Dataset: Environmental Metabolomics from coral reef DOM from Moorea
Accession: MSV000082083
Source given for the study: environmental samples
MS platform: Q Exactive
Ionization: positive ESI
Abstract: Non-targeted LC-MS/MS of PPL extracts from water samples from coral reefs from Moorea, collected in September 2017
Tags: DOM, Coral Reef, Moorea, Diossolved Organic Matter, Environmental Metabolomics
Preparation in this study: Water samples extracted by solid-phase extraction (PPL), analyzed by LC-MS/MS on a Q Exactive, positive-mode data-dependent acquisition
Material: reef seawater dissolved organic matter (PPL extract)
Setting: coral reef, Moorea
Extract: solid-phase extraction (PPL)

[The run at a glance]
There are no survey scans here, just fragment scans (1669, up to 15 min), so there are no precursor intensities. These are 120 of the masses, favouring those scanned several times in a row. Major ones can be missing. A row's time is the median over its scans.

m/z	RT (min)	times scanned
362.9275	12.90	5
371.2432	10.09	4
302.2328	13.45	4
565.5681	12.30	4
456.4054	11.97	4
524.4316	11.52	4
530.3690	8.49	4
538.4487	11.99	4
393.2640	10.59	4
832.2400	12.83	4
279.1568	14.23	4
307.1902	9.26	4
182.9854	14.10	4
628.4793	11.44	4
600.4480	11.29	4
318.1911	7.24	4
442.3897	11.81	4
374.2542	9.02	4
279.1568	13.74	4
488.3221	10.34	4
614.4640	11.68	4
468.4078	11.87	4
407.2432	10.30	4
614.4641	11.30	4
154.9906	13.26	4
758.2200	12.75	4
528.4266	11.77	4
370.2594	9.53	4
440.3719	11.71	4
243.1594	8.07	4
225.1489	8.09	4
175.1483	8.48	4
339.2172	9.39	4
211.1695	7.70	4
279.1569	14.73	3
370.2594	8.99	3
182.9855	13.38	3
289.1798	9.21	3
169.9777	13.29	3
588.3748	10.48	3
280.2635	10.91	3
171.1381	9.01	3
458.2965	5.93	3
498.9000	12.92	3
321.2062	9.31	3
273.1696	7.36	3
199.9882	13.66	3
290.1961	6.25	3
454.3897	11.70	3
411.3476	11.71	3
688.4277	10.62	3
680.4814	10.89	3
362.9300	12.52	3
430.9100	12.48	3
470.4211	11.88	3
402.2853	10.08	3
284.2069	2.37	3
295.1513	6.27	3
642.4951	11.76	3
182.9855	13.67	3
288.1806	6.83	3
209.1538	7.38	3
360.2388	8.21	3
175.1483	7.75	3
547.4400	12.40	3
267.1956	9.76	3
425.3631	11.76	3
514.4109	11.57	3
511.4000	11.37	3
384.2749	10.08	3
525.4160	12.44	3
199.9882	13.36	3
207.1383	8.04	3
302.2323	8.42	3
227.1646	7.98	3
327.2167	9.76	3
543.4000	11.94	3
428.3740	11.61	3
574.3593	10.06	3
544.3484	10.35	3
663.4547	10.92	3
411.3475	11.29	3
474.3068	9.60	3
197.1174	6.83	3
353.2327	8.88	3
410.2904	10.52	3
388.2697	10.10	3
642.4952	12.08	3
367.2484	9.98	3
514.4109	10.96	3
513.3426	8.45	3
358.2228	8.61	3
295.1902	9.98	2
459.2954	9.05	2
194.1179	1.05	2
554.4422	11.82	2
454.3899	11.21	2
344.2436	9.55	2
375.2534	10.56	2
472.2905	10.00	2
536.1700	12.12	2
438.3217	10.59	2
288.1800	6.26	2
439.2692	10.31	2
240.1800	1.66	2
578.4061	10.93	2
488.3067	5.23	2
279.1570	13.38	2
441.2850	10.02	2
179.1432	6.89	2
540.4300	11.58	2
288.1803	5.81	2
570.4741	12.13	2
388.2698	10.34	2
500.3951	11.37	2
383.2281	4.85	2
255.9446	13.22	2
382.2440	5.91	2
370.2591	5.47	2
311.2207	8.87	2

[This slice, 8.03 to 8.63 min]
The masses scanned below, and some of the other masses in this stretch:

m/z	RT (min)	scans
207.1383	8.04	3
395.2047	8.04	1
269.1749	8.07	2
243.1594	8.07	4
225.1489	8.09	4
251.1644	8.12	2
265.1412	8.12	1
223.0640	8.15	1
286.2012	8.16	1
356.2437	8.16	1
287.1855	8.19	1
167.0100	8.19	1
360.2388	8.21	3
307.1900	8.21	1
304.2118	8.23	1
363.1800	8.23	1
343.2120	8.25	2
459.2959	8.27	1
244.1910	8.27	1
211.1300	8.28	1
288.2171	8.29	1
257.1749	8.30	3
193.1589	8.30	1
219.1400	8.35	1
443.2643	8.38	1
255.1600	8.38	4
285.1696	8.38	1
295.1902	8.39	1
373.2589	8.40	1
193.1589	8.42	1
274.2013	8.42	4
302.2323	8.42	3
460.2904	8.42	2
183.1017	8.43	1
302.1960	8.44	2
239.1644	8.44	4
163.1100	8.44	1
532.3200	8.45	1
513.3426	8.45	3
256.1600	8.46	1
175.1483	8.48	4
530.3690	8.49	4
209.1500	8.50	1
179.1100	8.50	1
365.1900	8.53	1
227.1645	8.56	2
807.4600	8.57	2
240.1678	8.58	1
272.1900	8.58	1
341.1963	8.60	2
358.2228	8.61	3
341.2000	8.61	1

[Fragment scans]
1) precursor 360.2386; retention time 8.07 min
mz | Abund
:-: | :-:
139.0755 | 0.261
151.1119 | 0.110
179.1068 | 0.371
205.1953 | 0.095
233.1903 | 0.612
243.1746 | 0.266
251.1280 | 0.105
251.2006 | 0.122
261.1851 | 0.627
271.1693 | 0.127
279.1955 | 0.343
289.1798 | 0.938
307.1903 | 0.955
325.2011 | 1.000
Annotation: C18H34NO6+; most likely C18H30O6 as [M+NH4]+. No structure assigned.
Annotated peaks:
- m/z 325.2011 C18H29O5+ (H2O + NH3 lost)
- m/z 307.1903 C18H27O4+ (2 H2O + NH3 lost)
- m/z 289.1798 C18H25O3+
- m/z 279.1955 C17H27O3+
- m/z 271.1693 C18H23O2+
- m/z 261.1851 C17H25O2+
- m/z 251.2006 C16H27O2+ (C2H7NO4 lost)
- m/z 243.1746 C17H23O+
- m/z 233.1903 C16H25O+
- m/z 205.1953 C15H25+ (C3H9NO6 lost)
- m/z 179.1068 C11H15O2+
- m/z 139.0755 C8H11O2+

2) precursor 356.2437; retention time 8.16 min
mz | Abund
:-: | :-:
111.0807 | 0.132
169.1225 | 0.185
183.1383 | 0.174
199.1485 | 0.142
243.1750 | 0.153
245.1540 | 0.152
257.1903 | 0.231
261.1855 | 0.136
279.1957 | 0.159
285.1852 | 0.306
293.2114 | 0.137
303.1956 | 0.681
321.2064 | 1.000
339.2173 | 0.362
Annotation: C19H34NO5+; most likely C19H30O5 as [M+NH4]+. No structure assigned.
Annotated peaks:
- m/z 339.2173 C19H31O5+ (NH3 lost)
- m/z 321.2064 C19H29O4+ (H2O + NH3 lost)
- m/z 303.1956 C19H27O3+ (2 H2O + NH3 lost)
- m/z 293.2114 C18H29O3+ (CH5NO2 lost)
- m/z 285.1852 C19H25O2+
- m/z 279.1957 C17H27O3+ (C2H7NO2 lost)
- m/z 261.1855 C17H25O2+
- m/z 257.1903 C18H25O+
- m/z 245.1540 C16H21O2+
- m/z 243.1750 C17H23O+
- m/z 183.1383 C11H19O2+ (C8H15NO3 lost)
- m/z 169.1225 C10H17O2+ (C9H17NO3 lost)
- m/z 111.0807 C7H11O+

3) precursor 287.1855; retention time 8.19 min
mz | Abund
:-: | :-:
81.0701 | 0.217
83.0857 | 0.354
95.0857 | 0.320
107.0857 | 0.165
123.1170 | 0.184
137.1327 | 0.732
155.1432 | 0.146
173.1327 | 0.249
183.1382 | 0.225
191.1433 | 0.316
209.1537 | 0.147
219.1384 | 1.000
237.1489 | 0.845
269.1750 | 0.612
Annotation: C15H27O5+; most likely C15H26O5 as [M+H]+. No structure assigned.
Annotated peaks:
- m/z 269.1750 C15H25O4+ (H2O lost)
- m/z 237.1489 C14H21O3+
- m/z 219.1384 C14H19O2+
- m/z 209.1537 C13H21O2+ (C2H6O3 lost)
- m/z 191.1433 C13H19O+
- m/z 183.1382 C11H19O2+ (C4H8O3 lost)
- m/z 173.1327 C13H17+
- m/z 155.1432 C10H19O+ (C5H8O4 lost)
- m/z 137.1327 C10H17+ (C5H10O5 lost)
- m/z 107.0857 C8H11+ (C7H16O5 lost)
- m/z 95.0857 C7H11+ (C8H16O5 lost)
- m/z 83.0857 C6H11+
- m/z 81.0701 C6H9+

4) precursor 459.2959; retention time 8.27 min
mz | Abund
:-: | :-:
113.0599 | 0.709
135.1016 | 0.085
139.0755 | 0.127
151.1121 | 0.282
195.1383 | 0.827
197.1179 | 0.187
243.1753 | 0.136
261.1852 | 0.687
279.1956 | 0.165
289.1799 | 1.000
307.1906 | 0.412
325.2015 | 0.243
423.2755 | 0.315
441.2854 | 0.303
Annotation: Ion formula probably C24H43O8+.
Annotated peaks:
- m/z 441.2854 C24H41O7+ (H2O lost)
- m/z 423.2755 C24H39O6+ (2 H2O lost)
- m/z 325.2015 C18H29O5+ (C6H14O3 lost)
- m/z 279.1956 C17H27O3+ (C7H16O5 lost)
- m/z 243.1753 C17H23O+
- m/z 197.1179 C11H17O3+
- m/z 195.1383 C12H19O2+
- m/z 139.0755 C8H11O2+
- m/z 135.1016 C6H15O3+
- m/z 113.0599 C6H9O2+

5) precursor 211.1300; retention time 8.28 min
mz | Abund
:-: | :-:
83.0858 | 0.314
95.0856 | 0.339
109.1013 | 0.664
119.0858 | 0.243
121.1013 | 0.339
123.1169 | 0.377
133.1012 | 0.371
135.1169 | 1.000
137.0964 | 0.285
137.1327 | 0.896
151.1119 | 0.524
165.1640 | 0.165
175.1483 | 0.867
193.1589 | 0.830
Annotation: Ion formula probably C10H20NaO3+. This spectrum alone may not be enough to confirm it.
Annotated peaks:
- m/z 137.1327 C10H17+
- m/z 137.0964 C9H13O+
- m/z 133.1012 C10H13+
- m/z 119.0858 C9H11+
- m/z 109.1013 C8H13+
- m/z 95.0856 C7H11+
- m/z 83.0858 C6H11+ (C4H9NaO3 lost)

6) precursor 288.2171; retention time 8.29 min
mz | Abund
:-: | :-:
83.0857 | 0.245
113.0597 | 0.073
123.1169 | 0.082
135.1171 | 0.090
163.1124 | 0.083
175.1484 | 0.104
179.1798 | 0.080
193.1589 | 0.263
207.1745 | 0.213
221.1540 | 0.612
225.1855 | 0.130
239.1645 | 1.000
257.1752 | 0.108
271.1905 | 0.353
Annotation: Composition C15H30NO4+; not identified further.
Annotated peaks:
- m/z 271.1905 C15H27O4+ (NH3 lost)
- m/z 257.1752 C14H25O4+ (CH5N lost)
- m/z 239.1645 C14H23O3+
- m/z 225.1855 C14H25O2+ (CH5NO2 lost)
- m/z 221.1540 C14H21O2+
- m/z 207.1745 C14H23O+
- m/z 193.1589 C13H21O+
- m/z 179.1798 C13H23+ (C2H7NO4 lost)
- m/z 175.1484 C13H19+
- m/z 113.0597 C6H9O2+ (C9H21NO2 lost)
- m/z 83.0857 C6H11+

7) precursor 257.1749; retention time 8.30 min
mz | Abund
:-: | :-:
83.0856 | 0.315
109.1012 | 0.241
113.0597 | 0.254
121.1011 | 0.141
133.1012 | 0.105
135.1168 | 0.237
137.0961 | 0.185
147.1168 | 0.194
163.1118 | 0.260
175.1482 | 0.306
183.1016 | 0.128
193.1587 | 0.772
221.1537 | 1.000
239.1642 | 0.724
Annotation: Composition C14H25O4+; not identified further. Class: Fatty Acyls.
Annotated peaks:
- m/z 239.1642 C14H23O3+ (H2O lost)
- m/z 221.1537 C14H21O2+ (2 H2O lost)
- m/z 193.1587 C13H21O+ (CH2O2 + H2O lost)
- m/z 183.1016 C10H15O3+ (C4H10O lost)
- m/z 175.1482 C13H19+
- m/z 163.1118 C11H15O+
- m/z 147.1168 C11H15+
- m/z 137.0961 C9H13O+ (C5H12O3 lost)
- m/z 133.1012 C10H13+
- m/z 113.0597 C6H9O2+ (C8H16O2 lost)
- m/z 109.1012 C8H13+ (C6H12O4 lost)
- m/z 83.0856 C6H11+ (C8H14O4 lost)

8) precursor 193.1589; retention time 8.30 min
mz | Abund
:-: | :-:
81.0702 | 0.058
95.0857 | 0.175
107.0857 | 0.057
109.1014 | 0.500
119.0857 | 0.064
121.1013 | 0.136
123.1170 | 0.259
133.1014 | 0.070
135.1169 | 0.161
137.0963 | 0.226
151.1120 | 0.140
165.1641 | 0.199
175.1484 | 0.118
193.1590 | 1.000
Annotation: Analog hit: 3-(2-methylpropyl)-3a,4,5,6-tetrahydro-2-benzofuran-1(3h)-one | CC(C)CC1OC(=O)C2=CCCCC21 | [M+H-H2O]+ | delta +16.0313 | +CH4. Ion formula C13H21O+. The link is tentative.
Annotated peaks:
- m/z 193.1590 precursor
- m/z 175.1484 C13H19+ (H2O lost)
- m/z 165.1641 C12H21+ (CO lost)
- m/z 137.0963 C9H13O+ (C4H8 lost)
- m/z 133.1014 C10H13+ (C3H8O lost)
- m/z 119.0857 C9H11+ (C4H10O lost)
- m/z 109.1014 C8H13+ (C5H8O lost)
- m/z 107.0857 C8H11+ (C5H10O lost)
- m/z 95.0857 C7H11+ (C6H10O lost)
- m/z 81.0702 C6H9+ (C7H12O lost)

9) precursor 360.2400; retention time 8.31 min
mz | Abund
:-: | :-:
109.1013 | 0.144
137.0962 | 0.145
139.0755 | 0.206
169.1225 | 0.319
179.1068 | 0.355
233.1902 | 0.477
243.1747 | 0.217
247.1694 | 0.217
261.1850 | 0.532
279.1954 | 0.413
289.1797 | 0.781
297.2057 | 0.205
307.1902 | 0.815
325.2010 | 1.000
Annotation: C18H34NO6+; most likely C18H30O6 as [M+NH4]+. No structure assigned.
Annotated peaks:
- m/z 325.2010 C18H29O5+ (H2O + NH3 lost)
- m/z 307.1902 C18H27O4+ (2 H2O + NH3 lost)
- m/z 297.2057 C17H29O4+ (CH5NO2 lost)
- m/z 289.1797 C18H25O3+
- m/z 279.1954 C17H27O3+
- m/z 261.1850 C17H25O2+
- m/z 247.1694 C16H23O2+
- m/z 243.1747 C17H23O+
- m/z 233.1902 C16H25O+
- m/z 179.1068 C11H15O2+
- m/z 169.1225 C10H17O2+ (C8H17NO4 lost)
- m/z 139.0755 C8H11O2+
- m/z 137.0962 C9H13O+
- m/z 109.1013 C8H13+

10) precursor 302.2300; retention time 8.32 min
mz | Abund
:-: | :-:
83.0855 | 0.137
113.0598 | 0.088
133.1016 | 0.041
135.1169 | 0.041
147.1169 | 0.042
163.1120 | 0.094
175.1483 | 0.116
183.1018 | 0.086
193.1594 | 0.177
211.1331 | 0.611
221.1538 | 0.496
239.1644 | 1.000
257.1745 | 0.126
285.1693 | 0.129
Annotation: By mass alone: 83.0855 C6H11+.

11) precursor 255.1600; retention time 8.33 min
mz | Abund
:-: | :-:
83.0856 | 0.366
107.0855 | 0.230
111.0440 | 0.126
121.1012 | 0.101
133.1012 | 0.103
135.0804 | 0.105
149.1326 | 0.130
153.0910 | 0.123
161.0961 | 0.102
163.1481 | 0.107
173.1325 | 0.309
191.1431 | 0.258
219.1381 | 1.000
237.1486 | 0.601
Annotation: C14H23O4+; most likely C14H22O4 as [M+H]+. No structure assigned.
Annotated peaks:
- m/z 237.1486 C14H21O3+ (H2O lost)
- m/z 219.1381 C14H19O2+ (2 H2O lost)
- m/z 191.1431 C13H19O+ (CH2O2 + H2O lost)
- m/z 173.1325 C13H17+
- m/z 163.1481 C12H19+ (C2H4O4 lost)
- m/z 161.0961 C11H13O+
- m/z 153.0910 C9H13O2+ (C5H10O2 lost)
- m/z 149.1326 C11H17+ (C3H6O4 lost)
- m/z 135.0804 C9H11O+ (C5H12O3 lost)
- m/z 133.1012 C10H13+ (C4H10O4 lost)
- m/z 111.0440 C6H7O2+ (C8H16O2 lost)
- m/z 107.0855 C8H11+ (C6H12O4 lost)
- m/z 83.0856 C6H11+ (C8H12O4 lost)

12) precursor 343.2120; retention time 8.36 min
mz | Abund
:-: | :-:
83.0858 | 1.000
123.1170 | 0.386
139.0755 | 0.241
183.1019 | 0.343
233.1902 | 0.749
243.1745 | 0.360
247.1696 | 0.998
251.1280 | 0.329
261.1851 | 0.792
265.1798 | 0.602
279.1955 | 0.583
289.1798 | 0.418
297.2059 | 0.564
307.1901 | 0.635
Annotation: This mass peaks at the same time as that of scan 1, and the two masses fit one molecule, C18H30O6, as [M+NH4]+ there and [M+H]+ here. So this ion is probably C18H31O6+.
Annotated peaks:
- m/z 307.1901 C18H27O4+ (2 H2O lost)
- m/z 297.2059 C17H29O4+ (CH2O2 lost)
- m/z 289.1798 C18H25O3+ (3 H2O lost)
- m/z 279.1955 C17H27O3+ (CH2O2 + H2O lost)
- m/z 265.1798 C16H25O3+ (C2H6O3 lost)
- m/z 261.1851 C17H25O2+
- m/z 247.1696 C16H23O2+
- m/z 243.1745 C17H23O+
- m/z 233.1902 C16H25O+ (C2H6O5 lost)
- m/z 183.1019 C10H15O3+ (C8H16O3 lost)
- m/z 139.0755 C8H11O2+
- m/z 83.0858 C6H11+

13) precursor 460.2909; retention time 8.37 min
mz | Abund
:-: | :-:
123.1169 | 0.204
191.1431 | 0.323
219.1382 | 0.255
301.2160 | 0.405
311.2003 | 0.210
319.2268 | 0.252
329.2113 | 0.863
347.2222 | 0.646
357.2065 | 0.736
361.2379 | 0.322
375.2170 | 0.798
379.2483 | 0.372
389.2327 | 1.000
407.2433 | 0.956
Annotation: C23H42NO8+; most likely C23H38O8 as [M+NH4]+. No structure assigned.
Annotated peaks:
- m/z 407.2433 C23H35O6+ (2 H2O + NH3 lost)
- m/z 389.2327 C23H33O5+
- m/z 379.2483 C22H35O5+
- m/z 375.2170 C22H31O5+
- m/z 361.2379 C22H33O4+
- m/z 357.2065 C22H29O4+
- m/z 347.2222 C21H31O4+
- m/z 329.2113 C21H29O3+
- m/z 319.2268 C20H31O3+
- m/z 311.2003 C21H27O2+
- m/z 301.2160 C20H29O2+
- m/z 219.1382 C14H19O2+
- m/z 191.1431 C13H19O+

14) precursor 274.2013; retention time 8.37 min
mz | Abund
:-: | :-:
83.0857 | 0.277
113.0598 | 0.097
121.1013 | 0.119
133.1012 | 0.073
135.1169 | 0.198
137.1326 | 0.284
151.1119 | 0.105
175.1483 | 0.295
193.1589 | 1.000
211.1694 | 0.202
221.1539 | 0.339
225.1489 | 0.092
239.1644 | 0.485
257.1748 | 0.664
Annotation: C14H28NO4+; most likely C14H24O4 as [M+NH4]+. No structure assigned.
Annotated peaks:
- m/z 257.1748 C14H25O4+ (NH3 lost)
- m/z 239.1644 C14H23O3+ (H2O + NH3 lost)
- m/z 225.1489 C13H21O3+
- m/z 221.1539 C14H21O2+ (2 H2O + NH3 lost)
- m/z 211.1694 C13H23O2+ (CH5NO2 lost)
- m/z 193.1589 C13H21O+
- m/z 175.1483 C13H19+
- m/z 137.1326 C10H17+ (C4H11NO4 lost)
- m/z 133.1012 C10H13+
- m/z 113.0598 C6H9O2+ (C8H19NO2 lost)
- m/z 83.0857 C6H11+ (C8H17NO4 lost)

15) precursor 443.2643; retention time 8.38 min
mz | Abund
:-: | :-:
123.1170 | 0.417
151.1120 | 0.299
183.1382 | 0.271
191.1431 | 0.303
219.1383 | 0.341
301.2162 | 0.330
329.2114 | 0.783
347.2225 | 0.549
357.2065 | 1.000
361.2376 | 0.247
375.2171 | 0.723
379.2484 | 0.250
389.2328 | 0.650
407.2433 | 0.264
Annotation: Appears at about the same time as scan 13, and together they fit one molecule, C23H38O8, as [M+NH4]+ there and [M+H]+ here. So this ion is probably C23H39O8+.
Annotated peaks:
- m/z 407.2433 C23H35O6+ (2 H2O lost)
- m/z 389.2328 C23H33O5+ (3 H2O lost)
- m/z 379.2484 C22H35O5+ (CH2O2 + H2O lost)
- m/z 375.2171 C22H31O5+
- m/z 361.2376 C22H33O4+
- m/z 357.2065 C22H29O4+
- m/z 347.2225 C21H31O4+
- m/z 329.2114 C21H29O3+
- m/z 301.2162 C20H29O2+
- m/z 219.1383 C14H19O2+
- m/z 191.1431 C13H19O+
- m/z 183.1382 C11H19O2+

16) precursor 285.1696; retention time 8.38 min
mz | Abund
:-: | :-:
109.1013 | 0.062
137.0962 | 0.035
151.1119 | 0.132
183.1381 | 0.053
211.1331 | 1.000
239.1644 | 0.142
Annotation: Composition C15H25O5+; not identified further.
Annotated peaks:
- m/z 239.1644 C14H23O3+ (CH2O2 lost)
- m/z 211.1331 C12H19O3+ (C3H6O2 lost)
- m/z 183.1381 C11H19O2+ (C4H6O3 lost)
- m/z 109.1013 C8H13+ (C7H12O5 lost)

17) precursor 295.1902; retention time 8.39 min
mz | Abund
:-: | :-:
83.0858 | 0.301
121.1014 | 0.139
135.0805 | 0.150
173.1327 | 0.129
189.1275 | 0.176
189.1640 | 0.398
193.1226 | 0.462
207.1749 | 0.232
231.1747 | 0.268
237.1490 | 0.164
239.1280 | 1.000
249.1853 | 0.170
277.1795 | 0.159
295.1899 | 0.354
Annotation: C17H27O4+; most likely C17H26O4 as [M+H]+. No structure assigned.
Annotated peaks:
- m/z 295.1899 precursor
- m/z 277.1795 C17H25O3+ (H2O lost)
- m/z 249.1853 C16H25O2+ (CH2O2 lost)
- m/z 239.1280 C13H19O4+ (C4H8 lost)
- m/z 237.1490 C14H21O3+ (C3H6O lost)
- m/z 231.1747 C16H23O+ (CH2O2 + H2O lost)
- m/z 207.1749 C14H23O+ (C3H4O3 lost)
- m/z 193.1226 C12H17O2+ (C5H10O2 lost)
- m/z 189.1640 C14H21+ (C3H6O4 lost)
- m/z 189.1275 C13H17O+ (C4H10O3 lost)
- m/z 173.1327 C13H17+ (C4H10O4 lost)
- m/z 135.0805 C9H11O+ (C8H16O3 lost)
- m/z 83.0858 C6H11+

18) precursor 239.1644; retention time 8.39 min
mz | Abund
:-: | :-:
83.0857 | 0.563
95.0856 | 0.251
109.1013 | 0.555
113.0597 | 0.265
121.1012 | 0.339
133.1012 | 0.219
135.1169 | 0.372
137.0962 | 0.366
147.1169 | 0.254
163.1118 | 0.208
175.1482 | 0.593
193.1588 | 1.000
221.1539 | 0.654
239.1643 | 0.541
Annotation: Composition C14H23O3+; not identified further.
Annotated peaks:
- m/z 239.1643 precursor
- m/z 221.1539 C14H21O2+ (H2O lost)
- m/z 193.1588 C13H21O+ (CH2O2 lost)
- m/z 175.1482 C13H19+ (CH2O2 + H2O lost)
- m/z 163.1118 C11H15O+ (C3H8O2 lost)
- m/z 147.1169 C11H15+ (C3H8O3 lost)
- m/z 137.0962 C9H13O+ (C5H10O2 lost)
- m/z 133.1012 C10H13+ (C4H10O3 lost)
- m/z 113.0597 C6H9O2+ (C8H14O lost)
- m/z 109.1013 C8H13+ (C6H10O3 lost)
- m/z 95.0856 C7H11+ (C7H12O3 lost)
- m/z 83.0857 C6H11+ (C8H12O3 lost)

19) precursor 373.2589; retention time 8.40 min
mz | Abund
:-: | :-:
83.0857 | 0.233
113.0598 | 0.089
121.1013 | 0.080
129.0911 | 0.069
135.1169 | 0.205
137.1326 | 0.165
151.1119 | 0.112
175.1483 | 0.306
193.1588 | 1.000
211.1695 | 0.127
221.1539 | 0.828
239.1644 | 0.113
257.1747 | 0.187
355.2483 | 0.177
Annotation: C20H37O6+; most likely C20H36O6 as [M+H]+. No structure assigned.
Annotated peaks:
- m/z 355.2483 C20H35O5+ (H2O lost)
- m/z 257.1747 C14H25O4+ (C6H12O2 lost)
- m/z 239.1644 C14H23O3+ (C6H14O3 lost)
- m/z 211.1695 C13H23O2+ (C7H14O4 lost)
- m/z 193.1588 C13H21O+ (C7H16O5 lost)
- m/z 175.1483 C13H19+
- m/z 137.1326 C10H17+
- m/z 129.0911 C7H13O2+
- m/z 113.0598 C6H9O2+
- m/z 83.0857 C6H11+

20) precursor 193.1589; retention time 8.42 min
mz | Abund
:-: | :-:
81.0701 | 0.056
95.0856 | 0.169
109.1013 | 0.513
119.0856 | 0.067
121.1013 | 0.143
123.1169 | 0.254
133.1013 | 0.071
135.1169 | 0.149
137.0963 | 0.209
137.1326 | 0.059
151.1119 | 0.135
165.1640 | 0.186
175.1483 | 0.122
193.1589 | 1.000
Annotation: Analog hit: 3-(2-methylpropyl)-3a,4,5,6-tetrahydro-2-benzofuran-1(3h)-one | CC(C)CC1OC(=O)C2=CCCCC21 | [M+H-H2O]+ | delta +16.0313 | +CH4. That gives C13H21O+. Treat the relationship as a lead only.
Annotated peaks:
- m/z 193.1589 precursor
- m/z 175.1483 C13H19+ (H2O lost)
- m/z 165.1640 C12H21+ (CO lost)
- m/z 137.1326 C10H17+ (C3H4O lost)
- m/z 137.0963 C9H13O+ (C4H8 lost)
- m/z 133.1013 C10H13+ (C3H8O lost)
- m/z 119.0856 C9H11+ (C4H10O lost)
- m/z 109.1013 C8H13+ (C5H8O lost)
- m/z 95.0856 C7H11+ (C6H10O lost)
- m/z 81.0701 C6H9+ (C7H12O lost)

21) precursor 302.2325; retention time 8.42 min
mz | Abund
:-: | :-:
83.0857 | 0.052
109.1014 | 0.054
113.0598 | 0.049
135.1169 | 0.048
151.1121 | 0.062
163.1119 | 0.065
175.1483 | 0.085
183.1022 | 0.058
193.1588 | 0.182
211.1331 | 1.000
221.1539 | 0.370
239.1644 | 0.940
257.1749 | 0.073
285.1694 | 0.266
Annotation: C16H32NO4+; most likely C16H28O4 as [M+NH4]+. No structure assigned.
Annotated peaks:
- m/z 257.1749 C14H25O4+ (C2H7N lost)
- m/z 239.1644 C14H23O3+
- m/z 221.1539 C14H21O2+
- m/z 193.1588 C13H21O+
- m/z 175.1483 C13H19+
- m/z 163.1119 C11H15O+
- m/z 113.0598 C6H9O2+ (C10H23NO2 lost)
- m/z 109.1014 C8H13+ (C8H19NO4 lost)
- m/z 83.0857 C6H11+

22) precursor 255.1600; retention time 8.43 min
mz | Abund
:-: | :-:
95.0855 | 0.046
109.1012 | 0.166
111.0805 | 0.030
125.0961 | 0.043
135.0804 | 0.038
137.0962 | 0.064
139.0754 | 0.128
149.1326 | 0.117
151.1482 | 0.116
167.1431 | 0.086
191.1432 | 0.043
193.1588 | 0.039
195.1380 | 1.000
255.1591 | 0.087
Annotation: C14H23O4+; most likely C14H22O4 as [M+H]+. No structure assigned.
Annotated peaks:
- m/z 255.1591 precursor
- m/z 195.1380 C12H19O2+ (C2H4O2 lost)
- m/z 191.1432 C13H19O+ (CH2O2 + H2O lost)
- m/z 167.1431 C11H19O+ (C3H4O3 lost)
- m/z 151.1482 C11H19+ (C3H4O4 lost)
- m/z 149.1326 C11H17+ (C3H6O4 lost)
- m/z 139.0754 C8H11O2+ (C6H12O2 lost)
- m/z 137.0962 C9H13O+ (C5H10O3 lost)
- m/z 125.0961 C8H13O+ (C6H10O3 lost)
- m/z 109.1012 C8H13+ (C6H10O4 lost)
- m/z 95.0855 C7H11+ (C7H12O4 lost)

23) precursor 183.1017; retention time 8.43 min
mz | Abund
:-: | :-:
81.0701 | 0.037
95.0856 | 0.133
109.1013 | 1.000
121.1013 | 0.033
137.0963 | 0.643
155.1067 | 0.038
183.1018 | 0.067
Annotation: Composition C10H15O3+; not identified further.
Annotated peaks:
- m/z 183.1018 precursor
- m/z 137.0963 C9H13O+ (CH2O2 lost)
- m/z 109.1013 C8H13+ (C2H2O3 lost)
- m/z 95.0856 C7H11+ (C3H4O3 lost)

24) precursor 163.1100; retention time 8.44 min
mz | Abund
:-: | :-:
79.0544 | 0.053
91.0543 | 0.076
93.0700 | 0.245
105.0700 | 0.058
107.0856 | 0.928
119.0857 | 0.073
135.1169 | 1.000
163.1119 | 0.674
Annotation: Composition C11H15O+; not identified further.
Structure candidates for C11H16O2 [M+H-H2O]+, most likely first:
- Dihydroactinidiolide, CC1(C)CCCC2(C)OC(=O)C=C12: 0.11
- other: 0.89
Annotated peaks:
- m/z 163.1119 precursor
- m/z 119.0857 C9H11+ (C2H4O lost)
- m/z 107.0856 C8H11+ (C3H4O lost)
- m/z 105.0700 C8H9+ (C3H6O lost)
- m/z 93.0700 C7H9+ (C4H6O lost)
- m/z 91.0543 C7H7+ (C4H8O lost)
- m/z 79.0544 C6H7+ (C5H8O lost)

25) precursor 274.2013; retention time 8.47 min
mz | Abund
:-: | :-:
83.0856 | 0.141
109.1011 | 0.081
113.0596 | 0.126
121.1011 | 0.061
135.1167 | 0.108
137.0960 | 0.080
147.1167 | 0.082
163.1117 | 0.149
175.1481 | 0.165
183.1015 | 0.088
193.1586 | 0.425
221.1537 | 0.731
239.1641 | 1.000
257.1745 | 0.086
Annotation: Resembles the [M+NH4]+ spectrum of 3-(5,6-dihydroxyheptyl)-4-methyl-2H-furan-5-one (CC1=C(CCCCC(O)C(C)O)COC1=O, m/z 246.1700); the precursor differs by +C2H4. Formula C14H24O4, [M+NH4]+. Treat the relationship as a lead only.
Annotated peaks:
- m/z 257.1745 C14H25O4+ (NH3 lost)
- m/z 239.1641 C14H23O3+ (H2O + NH3 lost)
- m/z 221.1537 C14H21O2+ (2 H2O + NH3 lost)
- m/z 193.1586 C13H21O+
- m/z 175.1481 C13H19+
- m/z 163.1117 C11H15O+
- m/z 147.1167 C11H15+
- m/z 137.0960 C9H13O+
- m/z 109.1011 C8H13+ (C6H15NO4 lost)

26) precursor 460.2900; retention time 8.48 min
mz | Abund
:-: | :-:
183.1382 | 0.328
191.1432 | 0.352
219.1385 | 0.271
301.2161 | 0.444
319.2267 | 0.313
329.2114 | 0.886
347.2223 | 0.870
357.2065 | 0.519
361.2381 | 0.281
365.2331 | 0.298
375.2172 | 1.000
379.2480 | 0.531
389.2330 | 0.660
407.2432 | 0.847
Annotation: C23H42NO8+; most likely C23H38O8 as [M+NH4]+. No structure assigned.
Annotated peaks:
- m/z 407.2432 C23H35O6+ (2 H2O + NH3 lost)
- m/z 389.2330 C23H33O5+
- m/z 379.2480 C22H35O5+
- m/z 375.2172 C22H31O5+
- m/z 365.2331 C21H33O5+
- m/z 361.2381 C22H33O4+
- m/z 357.2065 C22H29O4+
- m/z 347.2223 C21H31O4+
- m/z 329.2114 C21H29O3+
- m/z 319.2267 C20H31O3+
- m/z 301.2161 C20H29O2+
- m/z 219.1385 C14H19O2+
- m/z 191.1432 C13H19O+
- m/z 183.1382 C11H19O2+

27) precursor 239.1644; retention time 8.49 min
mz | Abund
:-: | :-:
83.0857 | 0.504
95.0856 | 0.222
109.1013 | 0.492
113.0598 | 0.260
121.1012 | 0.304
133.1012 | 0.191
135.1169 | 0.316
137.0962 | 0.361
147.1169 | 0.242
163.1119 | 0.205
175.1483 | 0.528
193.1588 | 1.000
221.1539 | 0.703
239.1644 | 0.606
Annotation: Composition C14H23O3+; not identified further.
Annotated peaks:
- m/z 239.1644 precursor
- m/z 221.1539 C14H21O2+ (H2O lost)
- m/z 193.1588 C13H21O+ (CH2O2 lost)
- m/z 175.1483 C13H19+ (CH2O2 + H2O lost)
- m/z 163.1119 C11H15O+ (C3H8O2 lost)
- m/z 147.1169 C11H15+ (C3H8O3 lost)
- m/z 137.0962 C9H13O+ (C5H10O2 lost)
- m/z 133.1012 C10H13+ (C4H10O3 lost)
- m/z 113.0598 C6H9O2+ (C8H14O lost)
- m/z 109.1013 C8H13+ (C6H10O3 lost)
- m/z 95.0856 C7H11+ (C7H12O3 lost)
- m/z 83.0857 C6H11+ (C8H12O3 lost)

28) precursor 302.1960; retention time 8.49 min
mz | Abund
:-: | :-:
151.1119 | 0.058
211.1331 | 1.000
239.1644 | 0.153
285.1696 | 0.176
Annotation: C15H28NO5+; most likely C15H24O5 as [M+NH4]+. No structure assigned.
Annotated peaks:
- m/z 285.1696 C15H25O5+ (NH3 lost)
- m/z 239.1644 C14H23O3+ (CH5NO2 lost)
- m/z 211.1331 C12H19O3+ (C3H9NO2 lost)

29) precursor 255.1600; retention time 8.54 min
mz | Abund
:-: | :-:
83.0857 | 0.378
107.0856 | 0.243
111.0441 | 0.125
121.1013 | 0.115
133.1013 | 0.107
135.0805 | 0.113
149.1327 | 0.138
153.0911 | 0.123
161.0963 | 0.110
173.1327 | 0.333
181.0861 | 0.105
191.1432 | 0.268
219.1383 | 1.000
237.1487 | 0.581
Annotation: Composition C14H23O4+; not identified further.
Annotated peaks:
- m/z 237.1487 C14H21O3+ (H2O lost)
- m/z 219.1383 C14H19O2+ (2 H2O lost)
- m/z 191.1432 C13H19O+ (CH2O2 + H2O lost)
- m/z 181.0861 C10H13O3+ (C4H10O lost)
- m/z 173.1327 C13H17+
- m/z 161.0963 C11H13O+
- m/z 153.0911 C9H13O2+ (C5H10O2 lost)
- m/z 149.1327 C11H17+ (C3H6O4 lost)
- m/z 135.0805 C9H11O+ (C5H12O3 lost)
- m/z 133.1013 C10H13+ (C4H10O4 lost)
- m/z 111.0441 C6H7O2+ (C8H16O2 lost)
- m/z 107.0856 C8H11+ (C6H12O4 lost)
- m/z 83.0857 C6H11+ (C8H12O4 lost)

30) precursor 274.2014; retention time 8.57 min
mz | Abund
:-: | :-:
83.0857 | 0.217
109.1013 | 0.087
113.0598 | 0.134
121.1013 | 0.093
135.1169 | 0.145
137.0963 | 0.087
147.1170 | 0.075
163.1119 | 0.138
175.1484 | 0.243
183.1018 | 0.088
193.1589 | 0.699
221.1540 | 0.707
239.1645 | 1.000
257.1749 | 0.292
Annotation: C14H28NO4+; most likely C14H24O4 as [M+NH4]+. No structure assigned.
Annotated peaks:
- m/z 257.1749 C14H25O4+ (NH3 lost)
- m/z 239.1645 C14H23O3+ (H2O + NH3 lost)
- m/z 221.1540 C14H21O2+ (2 H2O + NH3 lost)
- m/z 193.1589 C13H21O+
- m/z 175.1484 C13H19+
- m/z 163.1119 C11H15O+
- m/z 147.1170 C11H15+
- m/z 137.0963 C9H13O+
- m/z 113.0598 C6H9O2+ (C8H19NO2 lost)
- m/z 109.1013 C8H13+ (C6H15NO4 lost)
- m/z 83.0857 C6H11+ (C8H17NO4 lost)

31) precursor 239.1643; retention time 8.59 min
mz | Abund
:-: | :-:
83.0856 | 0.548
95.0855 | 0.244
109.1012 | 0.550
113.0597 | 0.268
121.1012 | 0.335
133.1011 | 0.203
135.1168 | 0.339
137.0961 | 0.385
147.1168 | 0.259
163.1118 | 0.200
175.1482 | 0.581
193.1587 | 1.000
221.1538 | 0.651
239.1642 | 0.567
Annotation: Composition C14H23O3+; not identified further.
Annotated peaks:
- m/z 239.1642 precursor
- m/z 221.1538 C14H21O2+ (H2O lost)
- m/z 193.1587 C13H21O+ (CH2O2 lost)
- m/z 175.1482 C13H19+ (CH2O2 + H2O lost)
- m/z 163.1118 C11H15O+ (C3H8O2 lost)
- m/z 147.1168 C11H15+ (C3H8O3 lost)
- m/z 137.0961 C9H13O+ (C5H10O2 lost)
- m/z 133.1011 C10H13+ (C4H10O3 lost)
- m/z 113.0597 C6H9O2+ (C8H14O lost)
- m/z 109.1012 C8H13+ (C6H10O3 lost)
- m/z 95.0855 C7H11+ (C7H12O3 lost)
- m/z 83.0856 C6H11+ (C8H12O3 lost)

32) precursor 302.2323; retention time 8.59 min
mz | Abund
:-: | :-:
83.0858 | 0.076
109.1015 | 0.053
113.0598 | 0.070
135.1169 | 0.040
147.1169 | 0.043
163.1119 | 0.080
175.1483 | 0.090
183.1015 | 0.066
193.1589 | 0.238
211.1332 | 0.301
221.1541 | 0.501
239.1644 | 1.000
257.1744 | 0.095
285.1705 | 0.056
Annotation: C16H32NO4+; most likely C16H28O4 as [M+NH4]+. No structure assigned.
Annotated peaks:
- m/z 257.1744 C14H25O4+ (C2H7N lost)
- m/z 239.1644 C14H23O3+
- m/z 221.1541 C14H21O2+
- m/z 193.1589 C13H21O+
- m/z 175.1483 C13H19+
- m/z 163.1119 C11H15O+
- m/z 147.1169 C11H15+
- m/z 113.0598 C6H9O2+ (C10H23NO2 lost)
- m/z 109.1015 C8H13+ (C8H19NO4 lost)
- m/z 83.0858 C6H11+

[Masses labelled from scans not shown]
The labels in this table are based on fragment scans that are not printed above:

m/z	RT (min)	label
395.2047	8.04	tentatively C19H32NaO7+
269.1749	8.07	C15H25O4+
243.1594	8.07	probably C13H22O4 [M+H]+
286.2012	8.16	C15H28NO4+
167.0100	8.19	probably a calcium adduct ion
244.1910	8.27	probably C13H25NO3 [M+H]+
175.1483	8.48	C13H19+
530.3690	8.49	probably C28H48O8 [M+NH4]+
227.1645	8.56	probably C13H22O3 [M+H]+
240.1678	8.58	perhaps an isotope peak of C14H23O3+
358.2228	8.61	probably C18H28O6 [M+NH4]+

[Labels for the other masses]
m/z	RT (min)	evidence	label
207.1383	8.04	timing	probably [M+H-2H2O]+ of the molecule that gives 243.1594 (C13H22O4)
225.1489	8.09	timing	probably [M+H-H2O]+ of the molecule that gives 243.1594 (C13H22O4)
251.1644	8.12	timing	probably [M+H-2H2O]+ of the molecule that gives 287.1855 (C15H26O5)
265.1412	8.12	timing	probably [M+Na]+ of the molecule that gives 243.1594 (C13H22O4)
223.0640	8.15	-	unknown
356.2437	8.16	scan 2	probably C19H30O5 [M+NH4]+
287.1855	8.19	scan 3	probably C15H26O5 [M+H]+
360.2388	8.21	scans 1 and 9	probably C18H30O6 [M+NH4]+
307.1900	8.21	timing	probably [M+H-2H2O]+ of the molecule that gives 360.2388 (C18H30O6)
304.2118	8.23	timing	probably [M+NH4]+ of the molecule that gives 287.1855 (C15H26O5)
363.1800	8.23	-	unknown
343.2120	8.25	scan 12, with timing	probably [M+H]+ of the molecule that gives 360.2388 (C18H30O6)
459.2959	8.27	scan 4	tentatively C24H43O8+
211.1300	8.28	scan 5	tentatively C10H20NaO3+
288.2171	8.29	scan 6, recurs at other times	C15H30NO4+ (perhaps background, or a peak's tail)
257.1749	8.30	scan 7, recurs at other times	C14H25O4+ (perhaps background, or a peak's tail)
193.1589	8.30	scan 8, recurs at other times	C13H21O+ (perhaps background, or a peak's tail)
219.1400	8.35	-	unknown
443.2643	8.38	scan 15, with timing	probably [M+H]+ of the molecule that gives 460.2904 (C23H38O8)
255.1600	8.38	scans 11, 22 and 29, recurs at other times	probably C14H22O4 [M+H]+ (perhaps background, or a peak's tail)
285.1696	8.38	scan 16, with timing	probably [M+H]+ of the molecule that gives 302.1960 (C15H24O5)
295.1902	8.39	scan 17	probably C17H26O4 [M+H]+
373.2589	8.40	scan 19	probably C20H36O6 [M+H]+
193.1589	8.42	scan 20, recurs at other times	C13H21O+ (perhaps background, or a peak's tail)
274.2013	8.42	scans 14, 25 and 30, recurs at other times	probably C14H24O4 [M+NH4]+ (perhaps background, or a peak's tail)
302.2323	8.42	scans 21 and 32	probably C16H28O4 [M+NH4]+
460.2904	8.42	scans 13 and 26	probably C23H38O8 [M+NH4]+
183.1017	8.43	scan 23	C10H15O3+
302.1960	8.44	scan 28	probably C15H24O5 [M+NH4]+
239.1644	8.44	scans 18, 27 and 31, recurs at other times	C14H23O3+ (perhaps background, or a peak's tail)
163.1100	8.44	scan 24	C11H15O+
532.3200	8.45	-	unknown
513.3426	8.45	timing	probably [M+H]+ of the molecule that gives 530.3690 (C28H48O8)
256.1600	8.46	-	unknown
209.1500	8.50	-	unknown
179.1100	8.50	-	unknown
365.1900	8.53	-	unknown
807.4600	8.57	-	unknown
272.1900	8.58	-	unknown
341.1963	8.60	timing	probably [M+H]+ of the molecule that gives 358.2228 (C18H28O6)
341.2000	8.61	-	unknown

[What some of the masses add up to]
- At 8.07 min, 4 masses probably come from one molecule, C13H22O4: 243.1594 [M+H]+, 265.1412 [M+Na]+, 225.1489 [M+H-H2O]+ and 207.1383 [M+H-2H2O]+.
- At 8.19 min, 3 masses probably come from one molecule, C15H26O5: 287.1855 [M+H]+, 304.2118 [M+NH4]+ and 251.1644 [M+H-2H2O]+.
- At 8.21 min, 3 masses probably come from one molecule, C18H30O6: 360.2388 [M+NH4]+, 343.2120 [M+H]+ and 307.1900 [M+H-2H2O]+.
- At 8.42 min, 2 masses probably come from one molecule, C23H38O8: 460.2904 [M+NH4]+ and 443.2643 [M+H]+.
- At 8.44 min, 2 masses probably come from one molecule, C15H24O5: 302.1960 [M+NH4]+ and 285.1696 [M+H]+.
- At 8.49 min, 2 masses probably come from one molecule, C28H48O8: 530.3690 [M+NH4]+ and 513.3426 [M+H]+.
- At 8.61 min, 2 masses probably come from one molecule, C18H28O6: 358.2228 [M+NH4]+ and 341.1963 [M+H]+.